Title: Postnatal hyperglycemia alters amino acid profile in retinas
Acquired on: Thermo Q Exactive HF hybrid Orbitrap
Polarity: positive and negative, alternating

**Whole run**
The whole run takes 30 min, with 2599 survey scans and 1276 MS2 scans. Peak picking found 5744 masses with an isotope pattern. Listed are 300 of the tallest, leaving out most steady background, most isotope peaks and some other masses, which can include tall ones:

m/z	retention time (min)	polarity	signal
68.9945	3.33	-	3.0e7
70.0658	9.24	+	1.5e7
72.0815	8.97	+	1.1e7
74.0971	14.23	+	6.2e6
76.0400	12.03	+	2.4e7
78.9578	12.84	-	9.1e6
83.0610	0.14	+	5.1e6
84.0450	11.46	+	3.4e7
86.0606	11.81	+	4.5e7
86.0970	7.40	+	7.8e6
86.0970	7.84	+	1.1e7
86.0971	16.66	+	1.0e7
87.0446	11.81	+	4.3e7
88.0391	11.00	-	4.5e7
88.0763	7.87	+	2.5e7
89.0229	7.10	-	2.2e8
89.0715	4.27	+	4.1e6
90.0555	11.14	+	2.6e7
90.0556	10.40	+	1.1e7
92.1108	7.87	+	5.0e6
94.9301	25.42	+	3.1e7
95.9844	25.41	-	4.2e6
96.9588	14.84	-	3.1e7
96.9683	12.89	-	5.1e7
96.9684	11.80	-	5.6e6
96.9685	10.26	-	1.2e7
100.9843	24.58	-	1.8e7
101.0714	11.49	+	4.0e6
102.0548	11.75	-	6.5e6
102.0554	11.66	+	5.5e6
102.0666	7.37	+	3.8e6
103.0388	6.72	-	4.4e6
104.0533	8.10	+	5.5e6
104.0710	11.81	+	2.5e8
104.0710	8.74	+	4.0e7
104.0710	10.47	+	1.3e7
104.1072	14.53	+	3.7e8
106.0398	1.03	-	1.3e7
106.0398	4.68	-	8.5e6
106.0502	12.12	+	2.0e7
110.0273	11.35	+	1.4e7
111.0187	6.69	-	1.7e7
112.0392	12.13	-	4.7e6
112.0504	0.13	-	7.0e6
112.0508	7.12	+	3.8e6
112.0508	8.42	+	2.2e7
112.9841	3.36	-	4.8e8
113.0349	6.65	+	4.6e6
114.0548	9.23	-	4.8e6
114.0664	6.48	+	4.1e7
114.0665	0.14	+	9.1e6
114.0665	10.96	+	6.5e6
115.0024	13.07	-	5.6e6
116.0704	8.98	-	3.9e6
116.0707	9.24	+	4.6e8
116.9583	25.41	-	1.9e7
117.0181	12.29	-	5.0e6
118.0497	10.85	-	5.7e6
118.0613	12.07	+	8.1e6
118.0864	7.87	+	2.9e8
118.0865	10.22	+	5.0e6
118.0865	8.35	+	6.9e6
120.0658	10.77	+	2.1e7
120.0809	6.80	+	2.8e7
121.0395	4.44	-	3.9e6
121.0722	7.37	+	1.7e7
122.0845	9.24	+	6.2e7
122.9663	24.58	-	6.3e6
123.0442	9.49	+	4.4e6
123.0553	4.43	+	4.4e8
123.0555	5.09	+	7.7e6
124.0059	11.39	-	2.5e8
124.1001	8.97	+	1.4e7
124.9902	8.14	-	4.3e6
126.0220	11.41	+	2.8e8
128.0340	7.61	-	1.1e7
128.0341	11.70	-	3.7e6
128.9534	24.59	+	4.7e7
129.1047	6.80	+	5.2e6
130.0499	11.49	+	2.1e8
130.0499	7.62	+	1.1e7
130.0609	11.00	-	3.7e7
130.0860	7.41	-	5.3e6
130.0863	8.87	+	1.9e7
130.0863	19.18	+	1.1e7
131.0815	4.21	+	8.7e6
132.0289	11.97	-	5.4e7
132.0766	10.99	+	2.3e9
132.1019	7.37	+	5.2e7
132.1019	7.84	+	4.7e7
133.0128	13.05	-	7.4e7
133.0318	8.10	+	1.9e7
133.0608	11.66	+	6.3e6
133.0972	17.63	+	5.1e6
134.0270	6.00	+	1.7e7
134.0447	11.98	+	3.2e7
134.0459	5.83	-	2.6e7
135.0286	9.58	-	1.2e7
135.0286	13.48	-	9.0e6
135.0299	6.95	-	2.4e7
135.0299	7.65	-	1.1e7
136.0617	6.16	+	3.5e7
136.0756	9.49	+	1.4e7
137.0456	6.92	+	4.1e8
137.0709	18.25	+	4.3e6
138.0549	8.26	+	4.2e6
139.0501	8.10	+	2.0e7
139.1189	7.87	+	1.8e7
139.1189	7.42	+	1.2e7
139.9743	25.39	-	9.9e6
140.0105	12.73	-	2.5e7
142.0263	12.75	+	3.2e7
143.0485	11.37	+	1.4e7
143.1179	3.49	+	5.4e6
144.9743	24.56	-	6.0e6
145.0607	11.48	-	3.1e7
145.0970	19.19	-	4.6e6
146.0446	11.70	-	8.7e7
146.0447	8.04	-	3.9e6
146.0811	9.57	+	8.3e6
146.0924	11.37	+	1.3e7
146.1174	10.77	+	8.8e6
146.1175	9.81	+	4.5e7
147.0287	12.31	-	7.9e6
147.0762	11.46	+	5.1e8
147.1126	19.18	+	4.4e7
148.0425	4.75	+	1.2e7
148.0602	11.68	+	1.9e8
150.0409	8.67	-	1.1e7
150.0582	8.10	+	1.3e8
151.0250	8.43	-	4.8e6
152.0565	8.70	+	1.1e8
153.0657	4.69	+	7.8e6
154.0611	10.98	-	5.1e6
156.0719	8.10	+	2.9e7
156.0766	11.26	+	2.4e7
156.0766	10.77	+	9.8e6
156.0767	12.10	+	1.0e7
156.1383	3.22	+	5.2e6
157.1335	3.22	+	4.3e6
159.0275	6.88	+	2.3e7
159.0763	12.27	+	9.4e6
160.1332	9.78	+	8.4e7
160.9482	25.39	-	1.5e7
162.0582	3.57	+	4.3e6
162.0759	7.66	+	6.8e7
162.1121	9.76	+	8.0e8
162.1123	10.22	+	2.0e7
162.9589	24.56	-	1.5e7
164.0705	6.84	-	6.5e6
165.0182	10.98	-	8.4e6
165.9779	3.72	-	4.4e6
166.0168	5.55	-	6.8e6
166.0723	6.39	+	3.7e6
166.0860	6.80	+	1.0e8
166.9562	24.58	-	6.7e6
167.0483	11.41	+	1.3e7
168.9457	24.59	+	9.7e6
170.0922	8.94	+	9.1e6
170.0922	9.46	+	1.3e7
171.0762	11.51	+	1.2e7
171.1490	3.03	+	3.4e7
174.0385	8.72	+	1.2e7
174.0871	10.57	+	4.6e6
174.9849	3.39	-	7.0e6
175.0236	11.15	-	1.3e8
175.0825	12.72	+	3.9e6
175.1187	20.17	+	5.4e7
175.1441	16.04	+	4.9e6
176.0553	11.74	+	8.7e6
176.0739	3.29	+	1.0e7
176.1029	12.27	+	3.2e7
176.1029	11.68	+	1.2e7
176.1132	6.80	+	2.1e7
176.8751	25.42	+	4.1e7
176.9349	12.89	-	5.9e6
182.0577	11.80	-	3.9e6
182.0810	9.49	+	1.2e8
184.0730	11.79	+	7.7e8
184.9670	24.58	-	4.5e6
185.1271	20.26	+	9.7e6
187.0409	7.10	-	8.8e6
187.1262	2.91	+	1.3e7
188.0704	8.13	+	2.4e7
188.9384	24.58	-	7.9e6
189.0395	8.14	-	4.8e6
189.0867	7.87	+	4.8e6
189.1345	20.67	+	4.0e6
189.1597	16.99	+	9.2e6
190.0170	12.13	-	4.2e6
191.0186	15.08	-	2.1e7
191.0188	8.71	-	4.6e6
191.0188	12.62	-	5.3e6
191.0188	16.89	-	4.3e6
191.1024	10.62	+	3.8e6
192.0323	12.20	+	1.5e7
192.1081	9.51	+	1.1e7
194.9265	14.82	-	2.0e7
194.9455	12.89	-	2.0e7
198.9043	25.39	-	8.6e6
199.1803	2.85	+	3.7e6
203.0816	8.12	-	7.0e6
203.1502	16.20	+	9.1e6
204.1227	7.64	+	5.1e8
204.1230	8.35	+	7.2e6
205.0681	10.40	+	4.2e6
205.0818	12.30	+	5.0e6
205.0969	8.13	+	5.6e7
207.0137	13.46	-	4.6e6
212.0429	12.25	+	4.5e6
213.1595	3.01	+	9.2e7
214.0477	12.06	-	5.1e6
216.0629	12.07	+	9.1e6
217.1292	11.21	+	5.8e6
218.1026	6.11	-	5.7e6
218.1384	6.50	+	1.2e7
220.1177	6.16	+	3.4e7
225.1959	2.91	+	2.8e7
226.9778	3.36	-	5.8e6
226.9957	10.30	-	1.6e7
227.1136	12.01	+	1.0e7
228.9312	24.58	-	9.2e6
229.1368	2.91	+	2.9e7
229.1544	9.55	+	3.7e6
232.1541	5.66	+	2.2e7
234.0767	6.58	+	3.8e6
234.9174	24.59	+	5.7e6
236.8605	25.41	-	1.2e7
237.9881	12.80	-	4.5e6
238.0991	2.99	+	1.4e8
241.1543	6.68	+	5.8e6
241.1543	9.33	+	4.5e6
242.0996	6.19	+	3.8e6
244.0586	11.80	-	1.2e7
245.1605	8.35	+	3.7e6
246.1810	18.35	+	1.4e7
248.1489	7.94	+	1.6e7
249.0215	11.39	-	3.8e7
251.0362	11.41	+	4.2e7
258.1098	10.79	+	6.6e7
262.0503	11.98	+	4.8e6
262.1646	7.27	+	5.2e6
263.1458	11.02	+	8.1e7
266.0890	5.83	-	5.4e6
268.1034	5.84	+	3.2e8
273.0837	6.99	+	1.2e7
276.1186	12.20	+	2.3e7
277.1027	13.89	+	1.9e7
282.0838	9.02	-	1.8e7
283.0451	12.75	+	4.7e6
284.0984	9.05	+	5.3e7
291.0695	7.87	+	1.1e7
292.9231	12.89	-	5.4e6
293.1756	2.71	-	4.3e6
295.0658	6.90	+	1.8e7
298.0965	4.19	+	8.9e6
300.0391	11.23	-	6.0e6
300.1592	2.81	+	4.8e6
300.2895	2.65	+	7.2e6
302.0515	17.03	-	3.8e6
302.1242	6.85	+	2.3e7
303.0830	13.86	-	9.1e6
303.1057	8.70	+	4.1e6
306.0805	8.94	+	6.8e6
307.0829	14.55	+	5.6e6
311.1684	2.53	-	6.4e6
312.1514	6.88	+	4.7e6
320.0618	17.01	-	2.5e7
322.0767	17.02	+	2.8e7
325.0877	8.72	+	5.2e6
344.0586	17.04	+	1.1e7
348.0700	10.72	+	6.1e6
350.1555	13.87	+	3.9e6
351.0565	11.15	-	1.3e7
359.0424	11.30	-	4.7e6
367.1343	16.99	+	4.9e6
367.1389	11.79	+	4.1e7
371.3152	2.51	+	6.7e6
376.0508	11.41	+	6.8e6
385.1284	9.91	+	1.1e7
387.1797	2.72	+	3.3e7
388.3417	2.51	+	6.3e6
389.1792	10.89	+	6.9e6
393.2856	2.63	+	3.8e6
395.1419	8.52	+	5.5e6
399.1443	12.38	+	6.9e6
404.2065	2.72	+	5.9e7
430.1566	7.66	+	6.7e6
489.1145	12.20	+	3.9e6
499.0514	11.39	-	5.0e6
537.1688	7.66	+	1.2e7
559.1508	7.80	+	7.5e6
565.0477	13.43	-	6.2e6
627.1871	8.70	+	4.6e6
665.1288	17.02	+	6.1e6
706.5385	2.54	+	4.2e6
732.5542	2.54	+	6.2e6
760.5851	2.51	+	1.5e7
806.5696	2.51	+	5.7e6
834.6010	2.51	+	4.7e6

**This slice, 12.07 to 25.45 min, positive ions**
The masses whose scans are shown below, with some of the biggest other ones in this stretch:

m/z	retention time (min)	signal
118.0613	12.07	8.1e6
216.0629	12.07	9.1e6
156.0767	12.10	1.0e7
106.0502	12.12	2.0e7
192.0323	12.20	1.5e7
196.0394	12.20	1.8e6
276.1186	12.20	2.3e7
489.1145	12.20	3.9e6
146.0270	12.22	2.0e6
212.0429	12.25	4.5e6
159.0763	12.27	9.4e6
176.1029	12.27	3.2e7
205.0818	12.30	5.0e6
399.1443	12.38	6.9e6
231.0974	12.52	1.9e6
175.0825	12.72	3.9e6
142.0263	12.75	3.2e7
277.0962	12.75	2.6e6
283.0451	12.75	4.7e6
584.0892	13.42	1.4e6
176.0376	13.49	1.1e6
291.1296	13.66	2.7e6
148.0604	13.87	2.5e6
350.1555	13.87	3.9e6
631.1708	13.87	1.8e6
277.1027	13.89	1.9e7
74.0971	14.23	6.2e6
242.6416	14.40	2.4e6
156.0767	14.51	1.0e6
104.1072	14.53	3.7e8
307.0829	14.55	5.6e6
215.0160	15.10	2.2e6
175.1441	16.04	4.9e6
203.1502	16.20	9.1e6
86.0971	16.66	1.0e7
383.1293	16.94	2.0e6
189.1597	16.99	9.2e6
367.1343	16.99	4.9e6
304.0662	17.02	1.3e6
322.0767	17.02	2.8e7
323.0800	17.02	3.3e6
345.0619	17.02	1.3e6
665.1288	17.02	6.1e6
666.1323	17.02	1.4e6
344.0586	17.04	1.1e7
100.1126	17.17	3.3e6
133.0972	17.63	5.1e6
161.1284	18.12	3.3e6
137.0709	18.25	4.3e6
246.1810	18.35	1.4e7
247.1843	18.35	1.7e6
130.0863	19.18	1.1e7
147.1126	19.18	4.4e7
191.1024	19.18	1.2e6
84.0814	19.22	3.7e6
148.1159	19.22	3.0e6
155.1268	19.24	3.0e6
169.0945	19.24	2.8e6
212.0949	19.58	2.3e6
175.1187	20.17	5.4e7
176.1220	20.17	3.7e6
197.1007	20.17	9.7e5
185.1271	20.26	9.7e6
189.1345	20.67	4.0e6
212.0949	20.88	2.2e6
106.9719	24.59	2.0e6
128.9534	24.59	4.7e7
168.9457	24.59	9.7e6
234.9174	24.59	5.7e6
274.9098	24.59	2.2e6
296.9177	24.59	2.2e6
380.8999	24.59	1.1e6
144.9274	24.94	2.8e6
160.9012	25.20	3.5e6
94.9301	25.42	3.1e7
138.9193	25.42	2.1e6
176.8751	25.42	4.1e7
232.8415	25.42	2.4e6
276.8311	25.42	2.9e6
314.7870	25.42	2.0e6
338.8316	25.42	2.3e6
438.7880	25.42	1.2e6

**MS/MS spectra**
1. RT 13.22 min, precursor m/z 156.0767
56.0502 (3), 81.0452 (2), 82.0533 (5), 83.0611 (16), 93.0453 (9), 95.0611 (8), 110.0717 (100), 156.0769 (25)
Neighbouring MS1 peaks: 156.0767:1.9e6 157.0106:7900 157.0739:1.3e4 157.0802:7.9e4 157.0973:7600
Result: Level 2: histidine | C6H9N3O2 | [M+H]+ | NC(Cc1cnc[nH]1)C(=O)O

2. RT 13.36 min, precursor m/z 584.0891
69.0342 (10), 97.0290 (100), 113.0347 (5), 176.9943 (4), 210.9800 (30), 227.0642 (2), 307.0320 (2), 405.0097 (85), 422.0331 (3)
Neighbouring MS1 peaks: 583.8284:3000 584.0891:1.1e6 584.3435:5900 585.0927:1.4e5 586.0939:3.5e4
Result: C15H24N2O17P2, [M+NH4]+: Uridine diphosphate glucose or an isomer (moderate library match). O=c1ccn(C2OC(COP(=O)(O)OP(=O)(O)OC3OC(CO)C(O)C(O)C3O)C(O)C2O)c(=O)[nH]1

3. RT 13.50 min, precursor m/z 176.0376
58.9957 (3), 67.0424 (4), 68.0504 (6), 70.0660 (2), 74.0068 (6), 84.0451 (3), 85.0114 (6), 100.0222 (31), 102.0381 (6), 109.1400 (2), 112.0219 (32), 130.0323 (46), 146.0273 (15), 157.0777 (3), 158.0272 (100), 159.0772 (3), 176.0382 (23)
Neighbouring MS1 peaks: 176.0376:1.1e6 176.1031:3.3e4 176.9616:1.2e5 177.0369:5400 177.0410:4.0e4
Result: Ion C6H10NO3S+, likely [M+H]+ of C6H9NO3S; structure open.
Ranked candidates for C6H9NO3S [M+H]+: O=C(O)C1CSC(CCO)=N1: 12% | O=CC1CSCC(C(=O)O)N1 (in silico): 7% | other: 81%

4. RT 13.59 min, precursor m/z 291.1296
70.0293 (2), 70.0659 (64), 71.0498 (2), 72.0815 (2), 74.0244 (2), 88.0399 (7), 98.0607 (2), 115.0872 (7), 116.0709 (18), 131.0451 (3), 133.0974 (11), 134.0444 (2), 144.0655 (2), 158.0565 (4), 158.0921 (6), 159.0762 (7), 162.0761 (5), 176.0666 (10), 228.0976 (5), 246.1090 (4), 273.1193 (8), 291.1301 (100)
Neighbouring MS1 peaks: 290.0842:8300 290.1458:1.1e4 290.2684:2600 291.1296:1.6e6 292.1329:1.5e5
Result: [M+H]+ of C10H18N4O6. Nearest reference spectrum Argininosuccinic acid, N(C(=N)NCCCC(N)C(=O)O)C(CC(=O)O)C(=O)O; the fit is partial, so an isomer is as likely.

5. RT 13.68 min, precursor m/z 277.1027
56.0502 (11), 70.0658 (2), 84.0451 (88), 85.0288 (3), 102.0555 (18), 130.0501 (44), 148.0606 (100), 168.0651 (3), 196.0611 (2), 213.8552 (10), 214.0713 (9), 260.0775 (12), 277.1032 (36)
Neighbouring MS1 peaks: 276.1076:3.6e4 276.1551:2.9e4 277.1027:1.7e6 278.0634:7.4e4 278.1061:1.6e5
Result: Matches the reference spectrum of .gamma.-Glutamyl-L-glutamic Acid. Formula C10H16N2O7, ion [M+H]+, structure N(C(=O)CCC(N)C(=O)O)C(CCC(=O)O)C(=O)O.

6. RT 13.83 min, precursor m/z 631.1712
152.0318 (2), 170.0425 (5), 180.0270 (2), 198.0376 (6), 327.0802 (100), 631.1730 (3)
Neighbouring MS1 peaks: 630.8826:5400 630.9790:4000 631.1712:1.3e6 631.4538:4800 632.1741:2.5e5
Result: Composition C22H32N4NaO16+; not identified further.

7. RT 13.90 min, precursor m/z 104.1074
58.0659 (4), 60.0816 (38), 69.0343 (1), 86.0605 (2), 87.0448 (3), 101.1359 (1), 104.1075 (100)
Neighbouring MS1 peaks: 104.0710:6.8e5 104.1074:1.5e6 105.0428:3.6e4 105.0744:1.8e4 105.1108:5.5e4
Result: Choline, C[N+](C)(C)CCO; C5H14NO, [M]+. No standard was run. Class: Organonitrogen compounds.
Ranked candidates for C5H14NO [M]+: Choline, C[N+](C)(C)CCO: 92% | other: 8%

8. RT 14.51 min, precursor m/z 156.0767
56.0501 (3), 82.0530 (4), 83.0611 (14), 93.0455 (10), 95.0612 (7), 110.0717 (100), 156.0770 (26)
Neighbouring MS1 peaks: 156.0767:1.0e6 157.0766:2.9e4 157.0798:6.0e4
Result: Level 2: histidine | C6H9N3O2 | [M+H]+ | O=C(O)C(N)Cc1cnc[nH]1

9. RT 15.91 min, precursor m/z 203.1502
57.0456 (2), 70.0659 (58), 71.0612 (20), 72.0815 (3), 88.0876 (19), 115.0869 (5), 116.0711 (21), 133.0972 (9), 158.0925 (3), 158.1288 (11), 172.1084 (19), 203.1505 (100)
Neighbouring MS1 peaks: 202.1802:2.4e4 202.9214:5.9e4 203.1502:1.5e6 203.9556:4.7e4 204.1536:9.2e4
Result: Neutral formula C8H18N4O2 ([M+H]+); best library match Symmetric dimethylarginine, SMILES CN=C(NC)NCCCC(N)C(=O)O. Alternative with the same formula: N,N-dimethylarginine (CN(C)C(=N)NCCCC(N)C(=O)O).

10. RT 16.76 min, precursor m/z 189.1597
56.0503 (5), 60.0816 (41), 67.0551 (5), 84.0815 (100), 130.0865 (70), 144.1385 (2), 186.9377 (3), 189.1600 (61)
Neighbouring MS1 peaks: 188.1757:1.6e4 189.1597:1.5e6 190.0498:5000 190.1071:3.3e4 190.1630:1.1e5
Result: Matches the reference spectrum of Nepsilon,nepsilon,nepsilon-trimethyllysine. Formula C9H20N2O2, ion [M+H]+, structure C[N+](C)(C)CCCCC(N)C(=O)[O-].

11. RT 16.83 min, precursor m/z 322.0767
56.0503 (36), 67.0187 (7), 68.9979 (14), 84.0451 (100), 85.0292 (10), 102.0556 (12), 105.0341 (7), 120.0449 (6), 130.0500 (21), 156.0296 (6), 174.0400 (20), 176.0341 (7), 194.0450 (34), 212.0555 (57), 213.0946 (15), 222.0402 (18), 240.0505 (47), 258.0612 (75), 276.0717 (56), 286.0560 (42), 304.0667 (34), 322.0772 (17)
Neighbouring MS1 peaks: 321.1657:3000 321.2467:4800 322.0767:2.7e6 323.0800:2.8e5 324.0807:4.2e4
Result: Composition C11H16NO10+; not identified further. Class: Carboxylic acids and derivatives.

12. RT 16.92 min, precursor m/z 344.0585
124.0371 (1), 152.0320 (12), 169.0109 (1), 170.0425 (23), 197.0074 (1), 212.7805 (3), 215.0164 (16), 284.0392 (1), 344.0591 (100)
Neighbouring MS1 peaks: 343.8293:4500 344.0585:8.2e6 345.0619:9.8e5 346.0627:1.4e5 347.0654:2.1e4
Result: Comes out with scan 11, and together they fit one molecule, C11H15NO10, as [M+H]+ there and [M+Na]+ here. The ion is then C11H15NNaO10+.
Ranked candidates for C11H15NO10 [M+Na]+: O=C(O)CCC(NC(=O)CC(O)(CC(=O)O)C(=O)O)C(=O)O: 16% | O=C(O)CCC(NC(=O)C(O)(CC(=O)O)CC(=O)O)C(=O)O: 5% | NC(CCC(=O)OC(CC(=O)O)(CC(=O)O)C(=O)O)C(=O)O: 5% | NC(CCC(=O)O)C(=O)OC(CC(=O)O)(CC(=O)O)C(=O)O: 4% | other: 70%

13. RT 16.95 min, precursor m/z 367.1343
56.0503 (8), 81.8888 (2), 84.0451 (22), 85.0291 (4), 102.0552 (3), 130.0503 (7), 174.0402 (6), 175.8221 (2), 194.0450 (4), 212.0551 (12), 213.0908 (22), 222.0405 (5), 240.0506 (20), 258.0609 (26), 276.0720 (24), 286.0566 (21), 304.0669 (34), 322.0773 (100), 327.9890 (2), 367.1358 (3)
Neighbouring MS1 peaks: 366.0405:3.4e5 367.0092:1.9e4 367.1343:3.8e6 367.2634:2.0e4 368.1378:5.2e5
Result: Tentative composition C13H23N2O10+.

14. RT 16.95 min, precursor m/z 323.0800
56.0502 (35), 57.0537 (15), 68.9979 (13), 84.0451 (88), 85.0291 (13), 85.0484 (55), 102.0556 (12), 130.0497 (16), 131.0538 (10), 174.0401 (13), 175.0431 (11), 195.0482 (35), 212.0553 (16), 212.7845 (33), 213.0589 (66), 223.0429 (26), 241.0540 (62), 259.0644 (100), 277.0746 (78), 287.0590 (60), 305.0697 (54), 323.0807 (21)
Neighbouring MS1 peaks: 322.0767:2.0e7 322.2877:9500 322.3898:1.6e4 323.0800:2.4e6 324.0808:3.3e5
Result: Composition C11H16NO10+; not identified further. The selected precursor is its M+1 isotope peak.

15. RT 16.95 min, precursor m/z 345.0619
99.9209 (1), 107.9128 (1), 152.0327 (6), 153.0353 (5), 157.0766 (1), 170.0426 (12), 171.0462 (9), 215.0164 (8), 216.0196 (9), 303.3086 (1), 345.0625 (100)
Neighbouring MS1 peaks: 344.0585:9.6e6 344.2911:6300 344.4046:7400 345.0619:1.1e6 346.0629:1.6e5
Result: Ion C11H15NNaO10+, likely [M+Na]+ of C11H15NO10; structure open. The selected precursor is its M+1 isotope peak.

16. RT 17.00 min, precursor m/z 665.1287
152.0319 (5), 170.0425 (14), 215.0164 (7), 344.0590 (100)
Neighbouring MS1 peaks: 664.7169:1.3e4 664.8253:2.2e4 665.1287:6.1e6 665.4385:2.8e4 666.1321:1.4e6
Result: Elutes with scan 12, and the two masses fit one molecule, C11H15NO10, as [M+Na]+ there and [2M+Na]+ here. So this ion is probably C22H30N2NaO20+.

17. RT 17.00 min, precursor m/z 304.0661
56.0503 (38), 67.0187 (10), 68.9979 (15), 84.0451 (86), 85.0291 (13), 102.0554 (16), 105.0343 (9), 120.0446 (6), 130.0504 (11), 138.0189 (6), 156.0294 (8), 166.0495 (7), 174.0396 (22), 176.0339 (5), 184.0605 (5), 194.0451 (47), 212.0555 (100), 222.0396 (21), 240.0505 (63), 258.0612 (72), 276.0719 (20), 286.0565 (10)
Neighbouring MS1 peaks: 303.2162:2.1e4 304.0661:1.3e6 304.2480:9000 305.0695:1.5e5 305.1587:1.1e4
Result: Appears at about the same time as scan 11, and together they fit one molecule, C11H15NO10, as [M+H]+ there and [M+H-H2O]+ here. So this ion is probably C11H14NO9+.

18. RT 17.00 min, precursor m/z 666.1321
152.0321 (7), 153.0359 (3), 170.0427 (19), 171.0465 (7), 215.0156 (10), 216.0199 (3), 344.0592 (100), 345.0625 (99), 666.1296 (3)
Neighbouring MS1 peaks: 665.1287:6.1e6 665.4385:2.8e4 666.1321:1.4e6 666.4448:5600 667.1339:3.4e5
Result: Tentative composition C22H30N2NaO20+. The selected precursor is its M+1 isotope peak.

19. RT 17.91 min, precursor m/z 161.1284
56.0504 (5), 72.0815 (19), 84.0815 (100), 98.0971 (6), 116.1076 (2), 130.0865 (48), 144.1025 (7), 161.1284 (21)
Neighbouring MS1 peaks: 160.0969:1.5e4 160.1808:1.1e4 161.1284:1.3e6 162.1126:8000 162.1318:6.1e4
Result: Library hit: N-Methyllysine; C7H16N2O2; [M+H]+; CNCCCCC(N)C(=O)O.

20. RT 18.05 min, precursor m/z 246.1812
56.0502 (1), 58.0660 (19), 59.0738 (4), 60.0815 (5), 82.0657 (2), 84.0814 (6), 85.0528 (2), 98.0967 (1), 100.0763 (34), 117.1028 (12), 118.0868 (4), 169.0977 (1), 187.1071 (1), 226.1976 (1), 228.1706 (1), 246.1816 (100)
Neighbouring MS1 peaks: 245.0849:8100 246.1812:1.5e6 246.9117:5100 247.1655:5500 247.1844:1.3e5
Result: Composition C11H24N3O3+; not identified further.
Ranked candidates for C11H24N3O3 [M]+: C[N+](C)(C)CC(=O)NCCCCC(N)C(=O)O: 22% | C[N+](C)(C)CC(=O)NC(CCCCN)C(=O)O (in silico): 12% | other: 66%

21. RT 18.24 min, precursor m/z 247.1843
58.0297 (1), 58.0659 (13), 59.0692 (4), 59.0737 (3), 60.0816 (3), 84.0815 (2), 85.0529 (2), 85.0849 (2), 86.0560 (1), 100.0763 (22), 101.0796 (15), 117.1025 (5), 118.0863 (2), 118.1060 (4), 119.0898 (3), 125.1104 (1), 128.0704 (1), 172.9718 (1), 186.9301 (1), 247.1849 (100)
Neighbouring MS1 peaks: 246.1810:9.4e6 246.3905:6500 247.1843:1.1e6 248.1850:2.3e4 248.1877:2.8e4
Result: Tentative composition C11H24N3O3+. The selected precursor is its M+1 isotope peak.

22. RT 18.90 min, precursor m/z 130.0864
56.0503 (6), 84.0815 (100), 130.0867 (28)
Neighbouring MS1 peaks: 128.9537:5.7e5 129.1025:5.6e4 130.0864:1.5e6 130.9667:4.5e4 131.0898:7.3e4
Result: Composition C6H12NO2+; not identified further.

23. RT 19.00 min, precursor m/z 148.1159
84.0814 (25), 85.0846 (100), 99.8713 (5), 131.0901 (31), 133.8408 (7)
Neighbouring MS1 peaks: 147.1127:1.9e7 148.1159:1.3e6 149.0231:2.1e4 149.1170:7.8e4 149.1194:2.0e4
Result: Neutral losses: NH3 to 131.0901.

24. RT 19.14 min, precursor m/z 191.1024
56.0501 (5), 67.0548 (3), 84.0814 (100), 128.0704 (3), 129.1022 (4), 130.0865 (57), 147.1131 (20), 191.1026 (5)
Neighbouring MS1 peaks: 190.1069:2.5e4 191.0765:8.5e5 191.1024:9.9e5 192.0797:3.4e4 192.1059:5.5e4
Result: Composition C7H15N2O4+; not identified further.
Ranked candidates for C7H14N2O4 [M+H]+: 6-amino-2-(carboxyamino)hexanoic acid, NCCCCC(NC(=O)O)C(=O)O: 24% | Lysine Nz-Carboxylic Acid, NC(CCCCNC(=O)O)C(=O)O: 13% | other: 63%

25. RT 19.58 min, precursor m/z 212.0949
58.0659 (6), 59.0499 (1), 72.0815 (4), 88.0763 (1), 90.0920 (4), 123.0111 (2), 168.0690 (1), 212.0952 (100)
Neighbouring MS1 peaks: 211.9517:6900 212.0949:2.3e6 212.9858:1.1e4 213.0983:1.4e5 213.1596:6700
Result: Composition C7H18NO4S+; not identified further.

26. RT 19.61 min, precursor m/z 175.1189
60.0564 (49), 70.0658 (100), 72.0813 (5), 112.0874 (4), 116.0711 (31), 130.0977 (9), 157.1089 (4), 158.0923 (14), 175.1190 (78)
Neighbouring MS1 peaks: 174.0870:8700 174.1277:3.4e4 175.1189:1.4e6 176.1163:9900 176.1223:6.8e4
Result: Putatively Arginine (C6H14N4O2, [M+H]+): C(CNC(=N)N)CC(N)C(=O)O

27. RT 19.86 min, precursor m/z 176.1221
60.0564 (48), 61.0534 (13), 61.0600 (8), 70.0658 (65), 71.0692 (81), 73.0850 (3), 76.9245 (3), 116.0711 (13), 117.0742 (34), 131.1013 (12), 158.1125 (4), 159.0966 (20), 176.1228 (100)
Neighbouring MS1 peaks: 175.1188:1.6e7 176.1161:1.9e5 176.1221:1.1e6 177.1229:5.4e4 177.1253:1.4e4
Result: Neutral losses: NH3 to 159.0966, CH3NO to 131.1013. By mass alone: 70.0658 C4H8N+. Commonly read as 70.0658 (proline immonium), though other structures fit.

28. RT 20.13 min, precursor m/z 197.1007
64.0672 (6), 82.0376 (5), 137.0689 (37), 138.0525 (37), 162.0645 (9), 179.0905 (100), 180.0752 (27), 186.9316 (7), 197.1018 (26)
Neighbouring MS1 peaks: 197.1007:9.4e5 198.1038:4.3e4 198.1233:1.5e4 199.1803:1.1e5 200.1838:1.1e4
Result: This mass peaks at the same time as that of scan 26, and together they fit one molecule, C6H14N4O2, as [M+H]+ there and [M+Na]+ here. Neutral formula C6H14N4O2 ([M+Na]+); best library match Arginine, SMILES N=C(N)NCCCC(N)C(=O)O.

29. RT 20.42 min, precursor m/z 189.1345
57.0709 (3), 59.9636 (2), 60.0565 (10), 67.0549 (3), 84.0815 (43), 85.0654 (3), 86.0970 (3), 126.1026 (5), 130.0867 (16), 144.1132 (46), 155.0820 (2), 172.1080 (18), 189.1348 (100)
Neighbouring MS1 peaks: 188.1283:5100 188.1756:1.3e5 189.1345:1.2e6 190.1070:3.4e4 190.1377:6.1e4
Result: Homoarginine, C7H16N4O2, [M+H]+, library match (level 2). SMILES N=C(N)NCCCCC(N)C(=O)O

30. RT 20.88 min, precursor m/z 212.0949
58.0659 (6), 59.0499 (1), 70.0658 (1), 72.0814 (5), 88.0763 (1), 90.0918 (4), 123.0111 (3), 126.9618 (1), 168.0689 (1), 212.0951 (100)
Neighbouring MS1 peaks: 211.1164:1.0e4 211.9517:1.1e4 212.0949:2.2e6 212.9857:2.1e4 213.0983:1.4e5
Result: Composition C7H18NO4S+; not identified further.

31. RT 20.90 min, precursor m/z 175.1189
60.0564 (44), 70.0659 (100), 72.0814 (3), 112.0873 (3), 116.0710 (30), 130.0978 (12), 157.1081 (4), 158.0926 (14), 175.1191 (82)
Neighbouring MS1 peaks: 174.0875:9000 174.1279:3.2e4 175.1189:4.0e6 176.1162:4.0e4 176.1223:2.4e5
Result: [M+H]+, C6H14N4O2, N=C(N)NCCCC(N)C(=O)O, Arginine [level 2]

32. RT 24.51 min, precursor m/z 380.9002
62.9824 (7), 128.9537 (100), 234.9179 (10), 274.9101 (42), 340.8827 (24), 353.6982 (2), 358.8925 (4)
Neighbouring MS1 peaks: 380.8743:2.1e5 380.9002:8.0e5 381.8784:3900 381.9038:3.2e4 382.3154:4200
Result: Likely inorganic or metal-containing ion.

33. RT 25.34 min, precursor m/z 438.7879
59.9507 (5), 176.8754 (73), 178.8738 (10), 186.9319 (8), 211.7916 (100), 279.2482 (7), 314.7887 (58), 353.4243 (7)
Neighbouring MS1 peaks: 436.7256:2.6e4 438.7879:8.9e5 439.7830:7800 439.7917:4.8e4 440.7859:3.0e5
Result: Likely inorganic or metal-containing ion.

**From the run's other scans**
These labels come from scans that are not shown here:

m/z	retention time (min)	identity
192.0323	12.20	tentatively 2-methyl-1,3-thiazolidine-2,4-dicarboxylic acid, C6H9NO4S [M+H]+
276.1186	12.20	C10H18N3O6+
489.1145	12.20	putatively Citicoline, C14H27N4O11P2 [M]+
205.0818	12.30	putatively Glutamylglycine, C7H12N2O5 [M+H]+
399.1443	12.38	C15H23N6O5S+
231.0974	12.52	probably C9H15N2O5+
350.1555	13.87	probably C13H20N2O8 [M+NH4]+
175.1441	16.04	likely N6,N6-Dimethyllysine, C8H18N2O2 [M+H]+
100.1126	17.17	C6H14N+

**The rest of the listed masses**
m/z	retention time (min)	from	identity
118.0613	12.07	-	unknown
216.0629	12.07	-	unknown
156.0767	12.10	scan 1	putatively histidine, C6H9N3O2 [M+H]+
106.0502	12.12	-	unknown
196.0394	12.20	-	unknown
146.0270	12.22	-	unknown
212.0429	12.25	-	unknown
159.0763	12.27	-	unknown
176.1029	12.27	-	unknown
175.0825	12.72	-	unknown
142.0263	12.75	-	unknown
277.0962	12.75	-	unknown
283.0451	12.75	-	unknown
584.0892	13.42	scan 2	tentatively Uridine diphosphate glucose or an isomer, C15H24N2O17P2 [M+NH4]+
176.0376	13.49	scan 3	probably C6H9NO3S [M+H]+
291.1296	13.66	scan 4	tentatively Argininosuccinic acid or an isomer, C10H18N4O6 [M+H]+
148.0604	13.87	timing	probably an in-source fragment of the molecule that gives 277.1027 (putatively .gamma.-Glutamyl-L-glutamic Acid)
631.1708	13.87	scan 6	C22H32N4NaO16+
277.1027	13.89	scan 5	putatively .gamma.-Glutamyl-L-glutamic Acid, C10H16N2O7 [M+H]+
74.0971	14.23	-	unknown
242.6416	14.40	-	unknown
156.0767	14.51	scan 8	putatively histidine, C6H9N3O2 [M+H]+
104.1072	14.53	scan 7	Choline, C5H14NO [M]+
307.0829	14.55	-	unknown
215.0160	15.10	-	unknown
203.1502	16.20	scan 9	putatively Symmetric dimethylarginine or an isomer, C8H18N4O2 [M+H]+
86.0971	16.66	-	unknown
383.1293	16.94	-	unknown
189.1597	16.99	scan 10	putatively Nepsilon,nepsilon,nepsilon-trimethyllysine, C9H20N2O2 [M+H]+
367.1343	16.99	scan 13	tentatively C13H23N2O10+
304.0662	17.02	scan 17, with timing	C11H14NO9+, probably an in-source fragment of the molecule that gives 367.1343 (tentatively C13H23N2O10+)
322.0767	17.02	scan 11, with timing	probably [M+H]+ of the molecule that gives 344.0586 (C11H15NO10)
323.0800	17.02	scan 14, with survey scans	probably an isotope peak of 322.0767
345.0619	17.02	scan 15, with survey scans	probably an isotope peak of 344.0586
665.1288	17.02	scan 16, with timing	probably [2M+Na]+ of the molecule that gives 344.0586 (C11H15NO10)
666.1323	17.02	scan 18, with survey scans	probably an isotope peak of 665.1288
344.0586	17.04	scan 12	probably C11H15NO10 [M+Na]+
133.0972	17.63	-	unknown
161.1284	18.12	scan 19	putatively N-Methyllysine, C7H16N2O2 [M+H]+
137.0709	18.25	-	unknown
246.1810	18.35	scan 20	C11H24N3O3+
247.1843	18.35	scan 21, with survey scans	probably an isotope peak of 246.1810
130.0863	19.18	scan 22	C6H12NO2+
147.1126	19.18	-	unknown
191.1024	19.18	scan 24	C7H15N2O4+
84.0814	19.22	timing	probably an in-source fragment of the molecule that gives 130.0863 (C6H12NO2+)
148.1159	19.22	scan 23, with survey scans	probably an isotope peak of 147.1126
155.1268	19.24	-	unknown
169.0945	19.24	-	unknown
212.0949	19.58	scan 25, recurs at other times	C7H18NO4S+ (perhaps background, or a peak's tail)
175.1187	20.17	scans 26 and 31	putatively Arginine, C6H14N4O2 [M+H]+
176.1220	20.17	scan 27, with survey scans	probably an isotope peak of 175.1187
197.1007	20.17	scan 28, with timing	probably [M+Na]+ of the molecule that gives 175.1187 (putatively Arginine)
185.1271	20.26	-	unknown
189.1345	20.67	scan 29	putatively Homoarginine, C7H16N4O2 [M+H]+
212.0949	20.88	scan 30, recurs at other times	C7H18NO4S+ (perhaps background, or a peak's tail)
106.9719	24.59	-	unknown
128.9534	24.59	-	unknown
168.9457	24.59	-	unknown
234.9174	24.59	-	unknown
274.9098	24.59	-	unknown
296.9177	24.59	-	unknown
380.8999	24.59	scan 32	probably an inorganic or metal-containing ion
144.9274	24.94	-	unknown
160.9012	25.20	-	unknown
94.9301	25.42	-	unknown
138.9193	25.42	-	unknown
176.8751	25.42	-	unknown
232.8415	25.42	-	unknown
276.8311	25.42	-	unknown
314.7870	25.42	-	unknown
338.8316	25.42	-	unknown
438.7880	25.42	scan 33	probably an inorganic or metal-containing ion

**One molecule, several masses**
- At 13.89 min, 2 masses probably come from one molecule, putatively .gamma.-Glutamyl-L-glutamic Acid (C10H16N2O7): 277.1027 [M+H]+ and 148.0604 fragment.
- At 17.04 min, 3 masses probably come from one molecule, C11H15NO10: 344.0586 [M+Na]+, 322.0767 [M+H]+ and 665.1288 [2M+Na]+.
- At 20.17 min, 2 masses probably come from one molecule, putatively Arginine (C6H14N4O2): 175.1187 [M+H]+ and 197.1007 [M+Na]+.